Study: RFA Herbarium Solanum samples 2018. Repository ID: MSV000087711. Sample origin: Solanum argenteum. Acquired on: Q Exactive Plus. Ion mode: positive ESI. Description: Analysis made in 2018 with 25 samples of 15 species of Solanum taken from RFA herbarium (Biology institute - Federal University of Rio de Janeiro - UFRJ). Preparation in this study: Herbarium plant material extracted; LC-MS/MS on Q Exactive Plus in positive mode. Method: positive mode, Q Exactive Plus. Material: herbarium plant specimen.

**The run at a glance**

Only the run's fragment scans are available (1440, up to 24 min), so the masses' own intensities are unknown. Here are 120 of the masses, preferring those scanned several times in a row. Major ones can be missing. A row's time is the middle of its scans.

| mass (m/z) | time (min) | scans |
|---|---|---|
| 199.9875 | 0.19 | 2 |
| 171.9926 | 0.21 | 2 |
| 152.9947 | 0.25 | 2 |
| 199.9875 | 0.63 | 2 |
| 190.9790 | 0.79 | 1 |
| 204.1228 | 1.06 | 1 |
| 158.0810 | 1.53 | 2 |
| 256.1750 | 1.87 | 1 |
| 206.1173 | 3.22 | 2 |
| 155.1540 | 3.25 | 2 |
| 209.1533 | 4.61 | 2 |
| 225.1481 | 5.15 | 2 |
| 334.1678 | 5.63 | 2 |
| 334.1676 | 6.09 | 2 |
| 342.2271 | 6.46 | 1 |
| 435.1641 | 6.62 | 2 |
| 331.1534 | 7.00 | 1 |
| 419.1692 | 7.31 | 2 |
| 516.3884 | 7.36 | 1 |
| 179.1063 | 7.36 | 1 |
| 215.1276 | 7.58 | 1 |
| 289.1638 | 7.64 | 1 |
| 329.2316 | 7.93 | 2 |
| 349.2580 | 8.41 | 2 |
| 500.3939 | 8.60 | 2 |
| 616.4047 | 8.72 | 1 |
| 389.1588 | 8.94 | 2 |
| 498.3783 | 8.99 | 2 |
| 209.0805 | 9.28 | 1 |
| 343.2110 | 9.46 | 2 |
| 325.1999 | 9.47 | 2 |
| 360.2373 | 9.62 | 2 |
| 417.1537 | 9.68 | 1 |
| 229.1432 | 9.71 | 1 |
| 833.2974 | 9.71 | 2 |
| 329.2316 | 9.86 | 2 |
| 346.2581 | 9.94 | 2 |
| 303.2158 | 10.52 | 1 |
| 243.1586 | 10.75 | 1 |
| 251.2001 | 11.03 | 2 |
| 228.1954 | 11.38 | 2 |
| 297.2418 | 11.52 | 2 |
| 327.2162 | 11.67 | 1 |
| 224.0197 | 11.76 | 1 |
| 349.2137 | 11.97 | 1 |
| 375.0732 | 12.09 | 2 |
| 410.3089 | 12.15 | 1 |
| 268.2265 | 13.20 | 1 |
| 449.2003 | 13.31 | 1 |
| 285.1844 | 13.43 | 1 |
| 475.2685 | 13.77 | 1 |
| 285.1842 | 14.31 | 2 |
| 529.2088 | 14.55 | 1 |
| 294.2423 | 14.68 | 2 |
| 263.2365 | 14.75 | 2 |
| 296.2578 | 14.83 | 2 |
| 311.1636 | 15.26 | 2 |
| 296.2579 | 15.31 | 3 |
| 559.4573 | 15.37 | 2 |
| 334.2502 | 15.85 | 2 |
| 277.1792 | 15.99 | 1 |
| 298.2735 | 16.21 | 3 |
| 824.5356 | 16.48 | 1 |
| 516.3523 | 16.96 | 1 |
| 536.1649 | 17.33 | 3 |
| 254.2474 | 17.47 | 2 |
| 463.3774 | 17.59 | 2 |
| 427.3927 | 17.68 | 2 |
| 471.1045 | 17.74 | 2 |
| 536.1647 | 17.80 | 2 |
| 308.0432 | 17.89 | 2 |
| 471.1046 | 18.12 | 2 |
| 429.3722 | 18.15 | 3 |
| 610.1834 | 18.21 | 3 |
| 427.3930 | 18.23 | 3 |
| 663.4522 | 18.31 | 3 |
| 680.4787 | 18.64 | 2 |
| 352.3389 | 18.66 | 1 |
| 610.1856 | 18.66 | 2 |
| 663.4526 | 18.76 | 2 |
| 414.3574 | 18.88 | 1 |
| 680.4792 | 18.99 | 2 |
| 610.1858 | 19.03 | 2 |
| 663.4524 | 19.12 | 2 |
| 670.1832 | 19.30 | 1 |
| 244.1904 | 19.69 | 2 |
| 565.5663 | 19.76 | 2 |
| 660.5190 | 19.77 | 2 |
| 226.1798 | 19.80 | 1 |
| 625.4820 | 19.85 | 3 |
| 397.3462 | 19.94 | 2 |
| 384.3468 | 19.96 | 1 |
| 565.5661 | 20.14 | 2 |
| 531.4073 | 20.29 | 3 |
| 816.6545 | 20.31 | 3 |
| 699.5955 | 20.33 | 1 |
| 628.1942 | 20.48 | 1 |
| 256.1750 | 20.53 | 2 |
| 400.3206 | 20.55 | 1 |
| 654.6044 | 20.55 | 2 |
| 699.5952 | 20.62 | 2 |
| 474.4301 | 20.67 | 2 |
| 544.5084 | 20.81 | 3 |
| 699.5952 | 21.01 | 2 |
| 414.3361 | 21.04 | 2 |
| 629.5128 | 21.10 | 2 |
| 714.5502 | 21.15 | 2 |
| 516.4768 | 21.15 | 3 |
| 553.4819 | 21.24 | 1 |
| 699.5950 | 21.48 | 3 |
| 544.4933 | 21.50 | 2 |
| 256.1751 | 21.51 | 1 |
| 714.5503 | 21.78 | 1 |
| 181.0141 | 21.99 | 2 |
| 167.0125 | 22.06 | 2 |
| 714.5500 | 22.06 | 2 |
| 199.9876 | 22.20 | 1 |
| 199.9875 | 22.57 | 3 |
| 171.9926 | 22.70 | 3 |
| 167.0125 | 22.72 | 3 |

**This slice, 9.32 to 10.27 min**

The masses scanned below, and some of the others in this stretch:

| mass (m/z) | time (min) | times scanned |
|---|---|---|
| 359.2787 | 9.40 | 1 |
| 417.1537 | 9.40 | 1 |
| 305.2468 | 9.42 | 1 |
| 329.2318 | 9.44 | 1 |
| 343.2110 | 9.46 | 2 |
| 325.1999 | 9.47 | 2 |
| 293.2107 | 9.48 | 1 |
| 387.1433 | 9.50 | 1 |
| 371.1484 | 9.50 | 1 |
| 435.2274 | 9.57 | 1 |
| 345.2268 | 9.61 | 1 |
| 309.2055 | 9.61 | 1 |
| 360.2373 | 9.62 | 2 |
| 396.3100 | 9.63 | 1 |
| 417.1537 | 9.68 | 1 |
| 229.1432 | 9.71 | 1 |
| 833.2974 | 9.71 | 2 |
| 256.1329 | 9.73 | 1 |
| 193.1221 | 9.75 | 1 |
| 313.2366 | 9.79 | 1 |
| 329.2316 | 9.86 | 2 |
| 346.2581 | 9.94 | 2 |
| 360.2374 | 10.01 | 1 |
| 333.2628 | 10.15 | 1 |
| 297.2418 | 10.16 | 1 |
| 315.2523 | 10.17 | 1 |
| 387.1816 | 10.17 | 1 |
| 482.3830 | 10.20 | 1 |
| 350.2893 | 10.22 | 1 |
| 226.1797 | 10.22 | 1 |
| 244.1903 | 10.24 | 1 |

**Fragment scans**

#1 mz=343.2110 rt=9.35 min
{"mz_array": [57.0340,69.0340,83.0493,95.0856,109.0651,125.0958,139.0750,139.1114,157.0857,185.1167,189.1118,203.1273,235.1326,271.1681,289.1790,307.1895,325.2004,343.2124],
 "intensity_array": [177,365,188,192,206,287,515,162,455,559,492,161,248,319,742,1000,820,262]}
Ion formula C18H31O6+; adduct and structure open. Estimated probability 0.98.
Peak formulas, by exact mass:
- 343.2124: C18H31O6+ precursor
- 325.2004: C18H29O5+
- 307.1895: C18H27O4+
- 289.1790: C18H25O3+
- 271.1681: C18H23O2+
- 203.1273: C10H19O4+
- 189.1118: C9H17O4+
- 185.1167: C10H17O3+
- 157.0857: C8H13O3+
- 139.1114: C9H15O+
- 139.0750: C8H11O2+
- 125.0958: C8H13O+
- 109.0651: C7H9O+
- 95.0856: C7H11+
- 83.0493: C5H7O+
- 69.0340: C4H5O+
- 57.0340: C3H5O+

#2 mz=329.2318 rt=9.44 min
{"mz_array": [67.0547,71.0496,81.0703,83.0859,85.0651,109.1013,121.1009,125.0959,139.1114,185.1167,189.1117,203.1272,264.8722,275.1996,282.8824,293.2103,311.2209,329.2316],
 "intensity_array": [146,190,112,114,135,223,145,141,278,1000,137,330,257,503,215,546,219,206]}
Ion formula C18H33O5+; adduct and structure open. Estimated probability 0.94.
Peak formulas, by exact mass:
- 329.2316: C18H33O5+ precursor
- 311.2209: C18H31O4+
- 293.2103: C18H29O3+
- 275.1996: C18H27O2+
- 203.1272: C10H19O4+
- 189.1117: C9H17O4+
- 185.1167: C10H17O3+
- 139.1114: C9H15O+
- 125.0959: C8H13O+
- 121.1009: C9H13+
- 109.1013: C8H13+
- 85.0651: C5H9O+
- 83.0859: C6H11+
- 81.0703: C6H9+
- 71.0496: C4H7O+
- 67.0547: C5H7+

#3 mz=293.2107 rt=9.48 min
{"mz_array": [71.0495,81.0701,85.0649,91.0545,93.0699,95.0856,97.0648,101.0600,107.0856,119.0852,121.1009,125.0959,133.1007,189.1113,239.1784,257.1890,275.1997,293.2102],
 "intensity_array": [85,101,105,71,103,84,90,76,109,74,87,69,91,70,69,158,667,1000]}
Ion formula C18H29O3+; adduct and structure open. Estimated probability 1.00.
Peak formulas, by exact mass:
- 293.2102: C18H29O3+ precursor
- 275.1997: C18H27O2+
- 257.1890: C18H25O+
- 239.1784: C18H23+
- 133.1007: C10H13+
- 125.0959: C8H13O+
- 121.1009: C9H13+
- 119.0852: C9H11+
- 107.0856: C8H11+
- 101.0600: C5H9O2+
- 97.0648: C6H9O+
- 95.0856: C7H11+
- 93.0699: C7H9+
- 91.0545: C7H7+
- 85.0649: C5H9O+
- 81.0701: C6H9+
- 71.0495: C4H7O+

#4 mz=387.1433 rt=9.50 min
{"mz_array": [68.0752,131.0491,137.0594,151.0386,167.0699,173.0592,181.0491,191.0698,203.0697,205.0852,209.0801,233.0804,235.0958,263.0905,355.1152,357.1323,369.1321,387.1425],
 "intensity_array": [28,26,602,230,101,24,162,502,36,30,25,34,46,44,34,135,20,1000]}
Ion formula C21H23O7+; adduct and structure open. Estimated probability 1.00.
Peak formulas, by exact mass:
- 387.1425: C21H23O7+ precursor
- 357.1323: C20H21O6+
- 263.0905: C14H15O5+
- 235.0958: C13H15O4+
- 233.0804: C13H13O4+
- 209.0801: C11H13O4+
- 205.0852: C12H13O3+
- 203.0697: C12H11O3+
- 191.0698: C11H11O3+
- 181.0491: C9H9O4+
- 167.0699: C9H11O3+
- 151.0386: C8H7O3+
- 137.0594: C8H9O2+
- 131.0491: C9H7O+

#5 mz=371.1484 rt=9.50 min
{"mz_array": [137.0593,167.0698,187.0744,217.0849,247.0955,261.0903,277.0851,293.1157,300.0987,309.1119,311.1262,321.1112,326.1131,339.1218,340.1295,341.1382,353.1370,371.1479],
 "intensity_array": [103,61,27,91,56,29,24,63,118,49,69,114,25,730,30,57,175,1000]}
Ion formula C21H23O6+; adduct and structure open. Estimated probability 0.99.
Peak formulas, by exact mass:
- 371.1479: C21H23O6+ precursor
- 353.1370: C21H21O5+
- 341.1382: C20H21O5+
- 339.1218: C20H19O5+
- 321.1112: C20H17O4+
- 309.1119: C19H17O4+
- 300.0987: C17H16O5+•
- 261.0903: C18H13O2+
- 247.0955: C14H15O4+
- 217.0849: C13H13O3+
- 167.0698: C9H11O3+
- 137.0593: C8H9O2+

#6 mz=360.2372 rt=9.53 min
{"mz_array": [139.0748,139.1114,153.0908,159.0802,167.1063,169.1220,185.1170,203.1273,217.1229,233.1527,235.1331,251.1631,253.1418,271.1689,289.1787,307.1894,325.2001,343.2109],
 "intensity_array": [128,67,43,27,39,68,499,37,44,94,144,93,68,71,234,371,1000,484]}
Ion formula C18H34NO6+; adduct and structure open. Estimated probability 1.00.
Peak formulas, by exact mass:
- 343.2109: C18H31O6+
- 325.2001: C18H29O5+
- 307.1894: C18H27O4+
- 289.1787: C18H25O3+
- 271.1689: C18H23O2+
- 251.1631: C15H23O3+
- 233.1527: C15H21O2+
- 185.1170: C10H17O3+
- 169.1220: C10H17O2+
- 153.0908: C9H13O2+
- 139.1114: C9H15O+
- 139.0748: C8H11O2+

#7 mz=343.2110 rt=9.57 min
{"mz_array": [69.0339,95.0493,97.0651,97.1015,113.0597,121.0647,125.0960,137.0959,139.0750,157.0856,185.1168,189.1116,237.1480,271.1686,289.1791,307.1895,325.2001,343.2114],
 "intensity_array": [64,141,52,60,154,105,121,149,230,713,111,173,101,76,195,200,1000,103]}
Ion formula C18H31O6+; adduct and structure open. Estimated probability 0.98.
Peak formulas, by exact mass:
- 343.2114: C18H31O6+ precursor
- 325.2001: C18H29O5+
- 307.1895: C18H27O4+
- 289.1791: C18H25O3+
- 271.1686: C18H23O2+
- 237.1480: C14H21O3+
- 189.1116: C9H17O4+
- 185.1168: C10H17O3+
- 157.0856: C8H13O3+
- 139.0750: C8H11O2+
- 137.0959: C9H13O+
- 125.0960: C8H13O+
- 121.0647: C8H9O+
- 113.0597: C6H9O2+
- 97.1015: C7H13+
- 97.0651: C6H9O+
- 95.0493: C6H7O+
- 69.0339: C4H5O+

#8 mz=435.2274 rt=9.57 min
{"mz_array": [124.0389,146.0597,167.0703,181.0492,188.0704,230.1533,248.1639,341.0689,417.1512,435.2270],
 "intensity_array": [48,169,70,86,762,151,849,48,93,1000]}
Ion formula C26H31N2O4+; adduct and structure open. Estimated probability 0.98.
Peak formulas, by exact mass:
- 435.2270: C26H31N2O4+ precursor
- 248.1639: C15H22NO2+
- 230.1533: C15H20NO+
- 188.0704: C11H10NO2+
- 181.0492: C9H9O4+
- 167.0703: C9H11O3+
- 146.0597: C9H8NO+
- 124.0389: C6H6NO2+

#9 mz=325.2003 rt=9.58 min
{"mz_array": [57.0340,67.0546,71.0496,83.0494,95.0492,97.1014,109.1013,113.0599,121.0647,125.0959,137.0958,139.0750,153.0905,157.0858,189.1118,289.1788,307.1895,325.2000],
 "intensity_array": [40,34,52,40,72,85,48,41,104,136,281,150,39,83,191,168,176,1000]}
Ion formula C18H29O5+; adduct and structure open. Estimated probability 1.00.
Peak formulas, by exact mass:
- 325.2000: C18H29O5+ precursor
- 307.1895: C18H27O4+
- 289.1788: C18H25O3+
- 189.1118: C9H17O4+
- 157.0858: C8H13O3+
- 153.0905: C9H13O2+
- 139.0750: C8H11O2+
- 137.0958: C9H13O+
- 125.0959: C8H13O+
- 121.0647: C8H9O+
- 113.0599: C6H9O2+
- 109.1013: C8H13+
- 97.1014: C7H13+
- 95.0492: C6H7O+
- 83.0494: C5H7O+
- 71.0496: C4H7O+
- 67.0546: C5H7+
- 57.0340: C3H5O+

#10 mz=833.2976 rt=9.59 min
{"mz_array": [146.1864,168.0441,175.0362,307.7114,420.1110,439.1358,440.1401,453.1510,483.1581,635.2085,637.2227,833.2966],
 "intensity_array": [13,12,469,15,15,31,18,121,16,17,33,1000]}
C42H50NaO16+; most likely C42H50O16 as [M+Na]+. No structure assigned. Estimated probability 0.83.
Peak formulas, by exact mass:
- 833.2966: C42H50NaO16+ precursor
- 453.1510: C23H26NaO8+
- 439.1358: C22H24NaO8+
- 175.0362: C8H8NaO3+
Candidates for C42H50O16 [M+Na]+, with the chance of each:
- COc1cc(C(O)C(CO)Oc2c(OC)cc(C3OCC4C(c5cc(OC)c(OC(CO)C(O)c6ccc(O)c(OC)c6)c(OC)c5)OCC34)cc2OC)ccc1O: 22%
- COc1cc(C(O)C(CO)Oc2ccc(C(O)C(CO)Oc3c(OC)cc(C4OCC5C(c6cc(OC)c(O)c(OC)c6)OCC45)cc3OC)cc2OC)ccc1O: 6%
- COc1cc(C(O)C(CO)Oc2c(OC)cc(C(O)C(CO)Oc3c(OC)cc(C4Oc5c(OC)cc(C=CCO)cc5C4CO)cc3OC)cc2OC)ccc1O: 5%
- COc1cc(C(O)C(CO)Oc2c(OC)cc(C3OCC4C(c5cc(OC)c(OC(CO)C(O)c6cccc(O)c6OC)c(OC)c5)OCC34)cc2OC)ccc1O: 4%
- something else: 63%

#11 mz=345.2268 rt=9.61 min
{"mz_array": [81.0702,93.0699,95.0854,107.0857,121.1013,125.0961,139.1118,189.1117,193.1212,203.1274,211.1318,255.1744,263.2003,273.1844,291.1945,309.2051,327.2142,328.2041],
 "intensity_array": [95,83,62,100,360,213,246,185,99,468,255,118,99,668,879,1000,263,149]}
C18H33O6+; most likely C18H32O6 as [M+H]+. No structure assigned. Estimated probability 0.92.
Peak formulas, by exact mass:
- 309.2051: C18H29O4+
- 291.1945: C18H27O3+
- 273.1844: C18H25O2+
- 263.2003: C17H27O2+
- 255.1744: C18H23O+
- 211.1318: C12H19O3+
- 203.1274: C10H19O4+
- 189.1117: C9H17O4+
- 139.1118: C9H15O+
- 125.0961: C8H13O+
- 121.1013: C9H13+
- 107.0857: C8H11+
- 95.0854: C7H11+
- 93.0699: C7H9+
- 81.0702: C6H9+
Candidates for C18H32O6 [M+H]+, with the chance of each:
- delta14-9-PhytoF, CCC(O)C=CC(O)C1CC(O)C(CCCCCCCC(=O)O)O1: 13%
- FA 18:2+4O, CCC(O)C1CC(O)C(C=CC(O)CCCCCCCC(=O)O)O1: 8%
- delta10-13-PhytoF, CCC1OC(C(O)C=CC(O)CCCCCCCC(=O)O)CC1O: 6%
- delta14-10-PhytoF, CCC(O)C=CC1OC(C(O)CCCCCCCC(=O)O)CC1O: 4%
- something else: 69%

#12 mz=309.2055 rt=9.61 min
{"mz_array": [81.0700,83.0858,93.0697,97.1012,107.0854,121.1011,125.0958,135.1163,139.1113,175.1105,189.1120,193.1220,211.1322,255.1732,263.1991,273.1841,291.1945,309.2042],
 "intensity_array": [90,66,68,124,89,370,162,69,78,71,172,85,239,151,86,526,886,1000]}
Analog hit: FA 18:2;O3 | [M+H-2H2O]+ | delta +15.9949 | +O. Ion formula C18H29O4+. The scaffold is a hypothesis.
Peak formulas, by exact mass:
- 309.2042: C18H29O4+ precursor
- 291.1945: C18H27O3+
- 273.1841: C18H25O2+
- 255.1732: C18H23O+
- 189.1120: C9H17O4+
- 139.1113: C9H15O+
- 135.1163: C10H15+
- 125.0958: C8H13O+
- 121.1011: C9H13+
- 107.0854: C8H11+
- 97.1012: C7H13+
- 93.0697: C7H9+
- 83.0858: C6H11+
- 81.0700: C6H9+

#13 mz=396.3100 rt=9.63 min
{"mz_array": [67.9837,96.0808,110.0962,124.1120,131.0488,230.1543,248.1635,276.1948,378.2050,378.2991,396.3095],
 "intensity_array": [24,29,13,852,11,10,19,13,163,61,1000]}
Ion formula probably C23H42NO4+. Estimated probability 0.89.
Peak formulas, by exact mass:
- 396.3095: C23H42NO4+ precursor
- 378.2991: C23H40NO3+
- 124.1120: C8H14N+

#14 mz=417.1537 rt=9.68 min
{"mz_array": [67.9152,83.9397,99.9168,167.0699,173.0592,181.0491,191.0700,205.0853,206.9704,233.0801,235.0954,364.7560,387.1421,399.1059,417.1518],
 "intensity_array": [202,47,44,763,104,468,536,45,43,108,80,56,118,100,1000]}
Ion formula C22H25O8+; adduct and structure open. Estimated probability 1.00.
Peak formulas, by exact mass:
- 417.1518: C22H25O8+ precursor
- 235.0954: C13H15O4+
- 233.0801: C13H13O4+
- 205.0853: C12H13O3+
- 191.0700: C11H11O3+
- 181.0491: C9H9O4+
- 173.0592: C11H9O2+
- 167.0699: C9H11O3+

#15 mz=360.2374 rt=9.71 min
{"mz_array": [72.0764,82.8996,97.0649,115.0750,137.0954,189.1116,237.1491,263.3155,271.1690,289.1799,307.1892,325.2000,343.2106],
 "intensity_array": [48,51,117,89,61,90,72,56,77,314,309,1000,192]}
Ion formula C18H34NO6+; adduct and structure open. Estimated probability 1.00.
Peak formulas, by exact mass:
- 343.2106: C18H31O6+
- 325.2000: C18H29O5+
- 307.1892: C18H27O4+
- 289.1799: C18H25O3+
- 271.1690: C18H23O2+
- 189.1116: C9H17O4+
- 137.0954: C9H13O+
- 115.0750: C6H11O2+
- 97.0649: C6H9O+

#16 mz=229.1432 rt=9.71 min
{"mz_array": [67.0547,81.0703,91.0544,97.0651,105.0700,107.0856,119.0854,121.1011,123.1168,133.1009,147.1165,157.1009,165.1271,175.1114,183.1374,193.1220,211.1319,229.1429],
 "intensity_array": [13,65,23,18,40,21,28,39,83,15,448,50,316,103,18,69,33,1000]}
C12H20O4, [M+H]+: FA 12:2;O2 or an isomer (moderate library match).
Peak formulas, by exact mass:
- 229.1429: C12H21O4+ precursor
- 193.1220: C12H17O2+
- 183.1374: C11H19O2+
- 175.1114: C12H15O+
- 165.1271: C11H17O+
- 157.1009: C12H13+
- 147.1165: C11H15+
- 133.1009: C10H13+
- 123.1168: C9H15+
- 121.1011: C9H13+
- 119.0854: C9H11+
- 107.0856: C8H11+
- 105.0700: C8H9+
- 97.0651: C6H9O+
- 91.0544: C7H7+
- 81.0703: C6H9+
- 67.0547: C5H7+

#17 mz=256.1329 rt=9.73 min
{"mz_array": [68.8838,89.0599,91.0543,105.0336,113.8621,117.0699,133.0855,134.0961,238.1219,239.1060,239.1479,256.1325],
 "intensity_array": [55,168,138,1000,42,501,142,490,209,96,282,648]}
C16H18NO2+; most likely C16H17NO2 as [M+H]+. No structure assigned. Estimated probability 1.00.
Peak formulas, by exact mass:
- 256.1325: C16H18NO2+ precursor
- 239.1060: C16H15O2+
- 238.1219: C16H16NO+
- 134.0961: C9H12N+
- 117.0699: C9H9+
- 105.0336: C7H5O+
- 91.0543: C7H7+
Candidates for C16H17NO2 [M+H]+, with the chance of each:
- N-Benzoyl-L-phenylalaninol, O=C(NC(CO)Cc1ccccc1)c1ccccc1: 15%
- [(2S)-2-amino-3-phenylpropyl] benzoate, NC(COC(=O)c1ccccc1)Cc1ccccc1: 5%
- something else: 80%

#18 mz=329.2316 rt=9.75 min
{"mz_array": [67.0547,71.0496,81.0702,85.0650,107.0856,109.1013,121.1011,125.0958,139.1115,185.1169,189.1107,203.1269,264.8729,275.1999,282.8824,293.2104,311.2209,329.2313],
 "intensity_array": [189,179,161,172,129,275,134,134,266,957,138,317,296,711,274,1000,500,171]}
Ion formula C18H33O5+; adduct and structure open. Estimated probability 0.94.
Peak formulas, by exact mass:
- 329.2313: C18H33O5+ precursor
- 311.2209: C18H31O4+
- 293.2104: C18H29O3+
- 275.1999: C18H27O2+
- 203.1269: C10H19O4+
- 185.1169: C10H17O3+
- 139.1115: C9H15O+
- 125.0958: C8H13O+
- 121.1011: C9H13+
- 109.1013: C8H13+
- 107.0856: C8H11+
- 85.0650: C5H9O+
- 81.0702: C6H9+
- 71.0496: C4H7O+
- 67.0547: C5H7+

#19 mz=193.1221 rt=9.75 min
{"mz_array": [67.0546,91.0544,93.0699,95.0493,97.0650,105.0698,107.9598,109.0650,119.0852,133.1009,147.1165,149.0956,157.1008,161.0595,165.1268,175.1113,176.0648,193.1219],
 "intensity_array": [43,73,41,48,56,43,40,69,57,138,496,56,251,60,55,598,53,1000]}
Elutes with scan 16, and together they fit one molecule, C12H20O4, as [M+H]+ there and [M+H-2H2O]+ here. So this ion is probably C12H17O2+.
Peak formulas, by exact mass:
- 193.1219: C12H17O2+ precursor
- 175.1113: C12H15O+
- 165.1268: C11H17O+
- 157.1008: C12H13+
- 149.0956: C10H13O+
- 147.1165: C11H15+
- 133.1009: C10H13+
- 119.0852: C9H11+
- 109.0650: C7H9O+
- 105.0698: C8H9+
- 97.0650: C6H9O+
- 95.0493: C6H7O+
- 93.0699: C7H9+
- 91.0544: C7H7+
- 67.0546: C5H7+

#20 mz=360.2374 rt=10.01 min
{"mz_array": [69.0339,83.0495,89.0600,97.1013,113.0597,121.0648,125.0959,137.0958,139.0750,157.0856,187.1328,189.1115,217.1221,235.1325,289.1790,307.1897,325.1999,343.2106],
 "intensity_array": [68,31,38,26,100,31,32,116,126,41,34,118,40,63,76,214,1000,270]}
Ion formula C18H34NO6+; adduct and structure open. Estimated probability 1.00.
Peak formulas, by exact mass:
- 343.2106: C18H31O6+
- 325.1999: C18H29O5+
- 307.1897: C18H27O4+
- 289.1790: C18H25O3+
- 189.1115: C9H17O4+
- 157.0856: C8H13O3+
- 139.0750: C8H11O2+
- 137.0958: C9H13O+
- 113.0597: C6H9O2+
- 69.0339: C4H5O+

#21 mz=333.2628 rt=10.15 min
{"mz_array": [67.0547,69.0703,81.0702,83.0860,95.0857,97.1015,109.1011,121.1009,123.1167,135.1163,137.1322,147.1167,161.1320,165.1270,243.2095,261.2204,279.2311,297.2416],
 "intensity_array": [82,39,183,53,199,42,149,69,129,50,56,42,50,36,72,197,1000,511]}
C18H37O5+; most likely C18H36O5 as [M+H]+. No structure assigned. Estimated probability 0.97.
Peak formulas, by exact mass:
- 297.2416: C18H33O3+
- 279.2311: C18H31O2+
- 261.2204: C18H29O+
- 243.2095: C18H27+
- 161.1320: C12H17+
- 147.1167: C11H15+
- 137.1322: C10H17+
- 135.1163: C10H15+
- 123.1167: C9H15+
- 121.1009: C9H13+
- 109.1011: C8H13+
- 97.1015: C7H13+
- 95.0857: C7H11+
- 83.0860: C6H11+
- 81.0702: C6H9+
- 67.0547: C5H7+

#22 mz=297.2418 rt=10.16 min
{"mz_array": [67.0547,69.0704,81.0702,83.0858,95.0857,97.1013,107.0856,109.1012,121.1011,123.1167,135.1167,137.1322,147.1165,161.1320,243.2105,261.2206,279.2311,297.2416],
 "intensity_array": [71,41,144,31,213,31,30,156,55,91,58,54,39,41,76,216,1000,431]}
Elutes with scan 21, and the two masses fit one molecule, C18H36O5, as [M+H]+ there and [M+H-2H2O]+ here. The ion is then C18H33O3+.
Peak formulas, by exact mass:
- 297.2416: C18H33O3+ precursor
- 279.2311: C18H31O2+
- 261.2206: C18H29O+
- 243.2105: C18H27+
- 161.1320: C12H17+
- 137.1322: C10H17+
- 135.1167: C10H15+
- 123.1167: C9H15+
- 121.1011: C9H13+
- 109.1012: C8H13+
- 95.0857: C7H11+
- 81.0702: C6H9+
- 69.0704: C5H9+
- 67.0547: C5H7+

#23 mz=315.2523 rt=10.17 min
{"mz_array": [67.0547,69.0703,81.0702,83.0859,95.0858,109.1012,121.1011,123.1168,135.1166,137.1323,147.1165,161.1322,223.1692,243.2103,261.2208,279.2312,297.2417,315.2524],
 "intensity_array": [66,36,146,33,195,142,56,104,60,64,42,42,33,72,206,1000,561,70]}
Elutes with scan 21, and the two masses fit one molecule, C18H36O5, as [M+H]+ there and [M+H-H2O]+ here. So this ion is probably C18H35O4+.
Peak formulas, by exact mass:
- 315.2524: C18H35O4+ precursor
- 297.2417: C18H33O3+
- 279.2312: C18H31O2+
- 261.2208: C18H29O+
- 243.2103: C18H27+
- 161.1322: C12H17+
- 147.1165: C11H15+
- 137.1323: C10H17+
- 135.1166: C10H15+
- 123.1168: C9H15+
- 121.1011: C9H13+
- 109.1012: C8H13+
- 95.0858: C7H11+
- 83.0859: C6H11+
- 81.0702: C6H9+

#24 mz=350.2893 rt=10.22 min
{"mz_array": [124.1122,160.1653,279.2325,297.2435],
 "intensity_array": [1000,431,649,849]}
Ion formula probably C18H40NO5+. Estimated probability 0.60.
Peak formulas, by exact mass:
- 279.2325: C18H31O2+

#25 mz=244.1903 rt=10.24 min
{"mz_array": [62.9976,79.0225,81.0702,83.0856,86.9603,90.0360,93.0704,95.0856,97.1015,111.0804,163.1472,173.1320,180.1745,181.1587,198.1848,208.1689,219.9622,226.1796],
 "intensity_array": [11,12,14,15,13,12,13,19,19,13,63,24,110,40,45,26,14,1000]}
C13H26NO3+; most likely C13H25NO3 as [M+H]+. No structure assigned. Estimated probability 0.96.
Peak formulas, by exact mass:
- 226.1796: C13H24NO2+
- 198.1848: C12H24NO+
- 180.1745: C12H22N+
- 163.1472: C12H19+
Candidates for C13H25NO3 [M+H]+, with the chance of each:
- 13-amino-13-oxotridecanoic acid, NC(=O)CCCCCCCCCCCC(=O)O (in silico): 21%
- something else: 79%

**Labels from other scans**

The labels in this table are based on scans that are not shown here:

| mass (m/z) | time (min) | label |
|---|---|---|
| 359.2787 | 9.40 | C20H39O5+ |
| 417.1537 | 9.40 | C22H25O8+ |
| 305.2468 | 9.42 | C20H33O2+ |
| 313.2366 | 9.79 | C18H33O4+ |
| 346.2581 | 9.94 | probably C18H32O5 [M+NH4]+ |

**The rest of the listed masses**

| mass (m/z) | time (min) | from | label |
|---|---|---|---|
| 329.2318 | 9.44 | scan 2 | C18H33O5+ |
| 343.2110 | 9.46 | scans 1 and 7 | C18H31O6+ |
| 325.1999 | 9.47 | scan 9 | C18H29O5+ |
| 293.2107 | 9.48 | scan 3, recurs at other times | C18H29O3+ (perhaps background, or a peak's tail) |
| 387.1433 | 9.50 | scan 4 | C21H23O7+ |
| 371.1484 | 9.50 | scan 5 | C21H23O6+ |
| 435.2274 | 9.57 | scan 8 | C26H31N2O4+ |
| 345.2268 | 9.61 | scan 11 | probably C18H32O6 [M+H]+ |
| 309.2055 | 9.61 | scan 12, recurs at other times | C18H29O4+ (perhaps background, or a peak's tail) |
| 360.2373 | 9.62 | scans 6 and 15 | C18H34NO6+ |
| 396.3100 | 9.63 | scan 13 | tentatively C23H42NO4+ |
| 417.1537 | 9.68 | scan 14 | C22H25O8+ |
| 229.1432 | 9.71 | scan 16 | tentatively FA 12:2;O2 or an isomer, C12H20O4 [M+H]+ |
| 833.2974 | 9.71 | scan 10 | probably C42H50O16 [M+Na]+ |
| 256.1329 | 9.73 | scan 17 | probably C16H17NO2 [M+H]+ |
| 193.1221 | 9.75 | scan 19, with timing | probably [M+H-2H2O]+ of the molecule that gives 229.1432 (tentatively FA 12:2;O2 or an isomer) |
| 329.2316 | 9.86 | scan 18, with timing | probably [M+H]+ of the molecule that gives 346.2581 (C18H32O5) |
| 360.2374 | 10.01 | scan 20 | C18H34NO6+ |
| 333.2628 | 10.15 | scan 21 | probably C18H36O5 [M+H]+ |
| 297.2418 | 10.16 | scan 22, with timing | probably [M+H-2H2O]+ of the molecule that gives 333.2628 (C18H36O5) |
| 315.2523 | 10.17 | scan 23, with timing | probably [M+H-H2O]+ of the molecule that gives 333.2628 (C18H36O5) |
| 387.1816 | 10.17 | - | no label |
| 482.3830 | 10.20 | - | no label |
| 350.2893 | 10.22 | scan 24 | tentatively C18H40NO5+ |
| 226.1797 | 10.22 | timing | probably [M+H-H2O]+ of the molecule that gives 244.1903 (C13H25NO3) |
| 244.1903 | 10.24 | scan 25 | probably C13H25NO3 [M+H]+ |

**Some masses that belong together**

- At 9.71 min, 2 masses probably come from one molecule, tentatively FA 12:2;O2 or an isomer (C12H20O4): 229.1432 [M+H]+ and 193.1221 [M+H-2H2O]+.
- At 9.94 min, 2 masses probably come from one molecule, C18H32O5: 346.2581 [M+NH4]+ and 329.2316 [M+H]+.
- At 10.15 min, 3 masses probably come from one molecule, C18H36O5: 333.2628 [M+H]+, 315.2523 [M+H-H2O]+ and 297.2418 [M+H-2H2O]+.
- At 10.24 min, 2 masses probably come from one molecule, C13H25NO3: 244.1903 [M+H]+ and 226.1797 [M+H-H2O]+.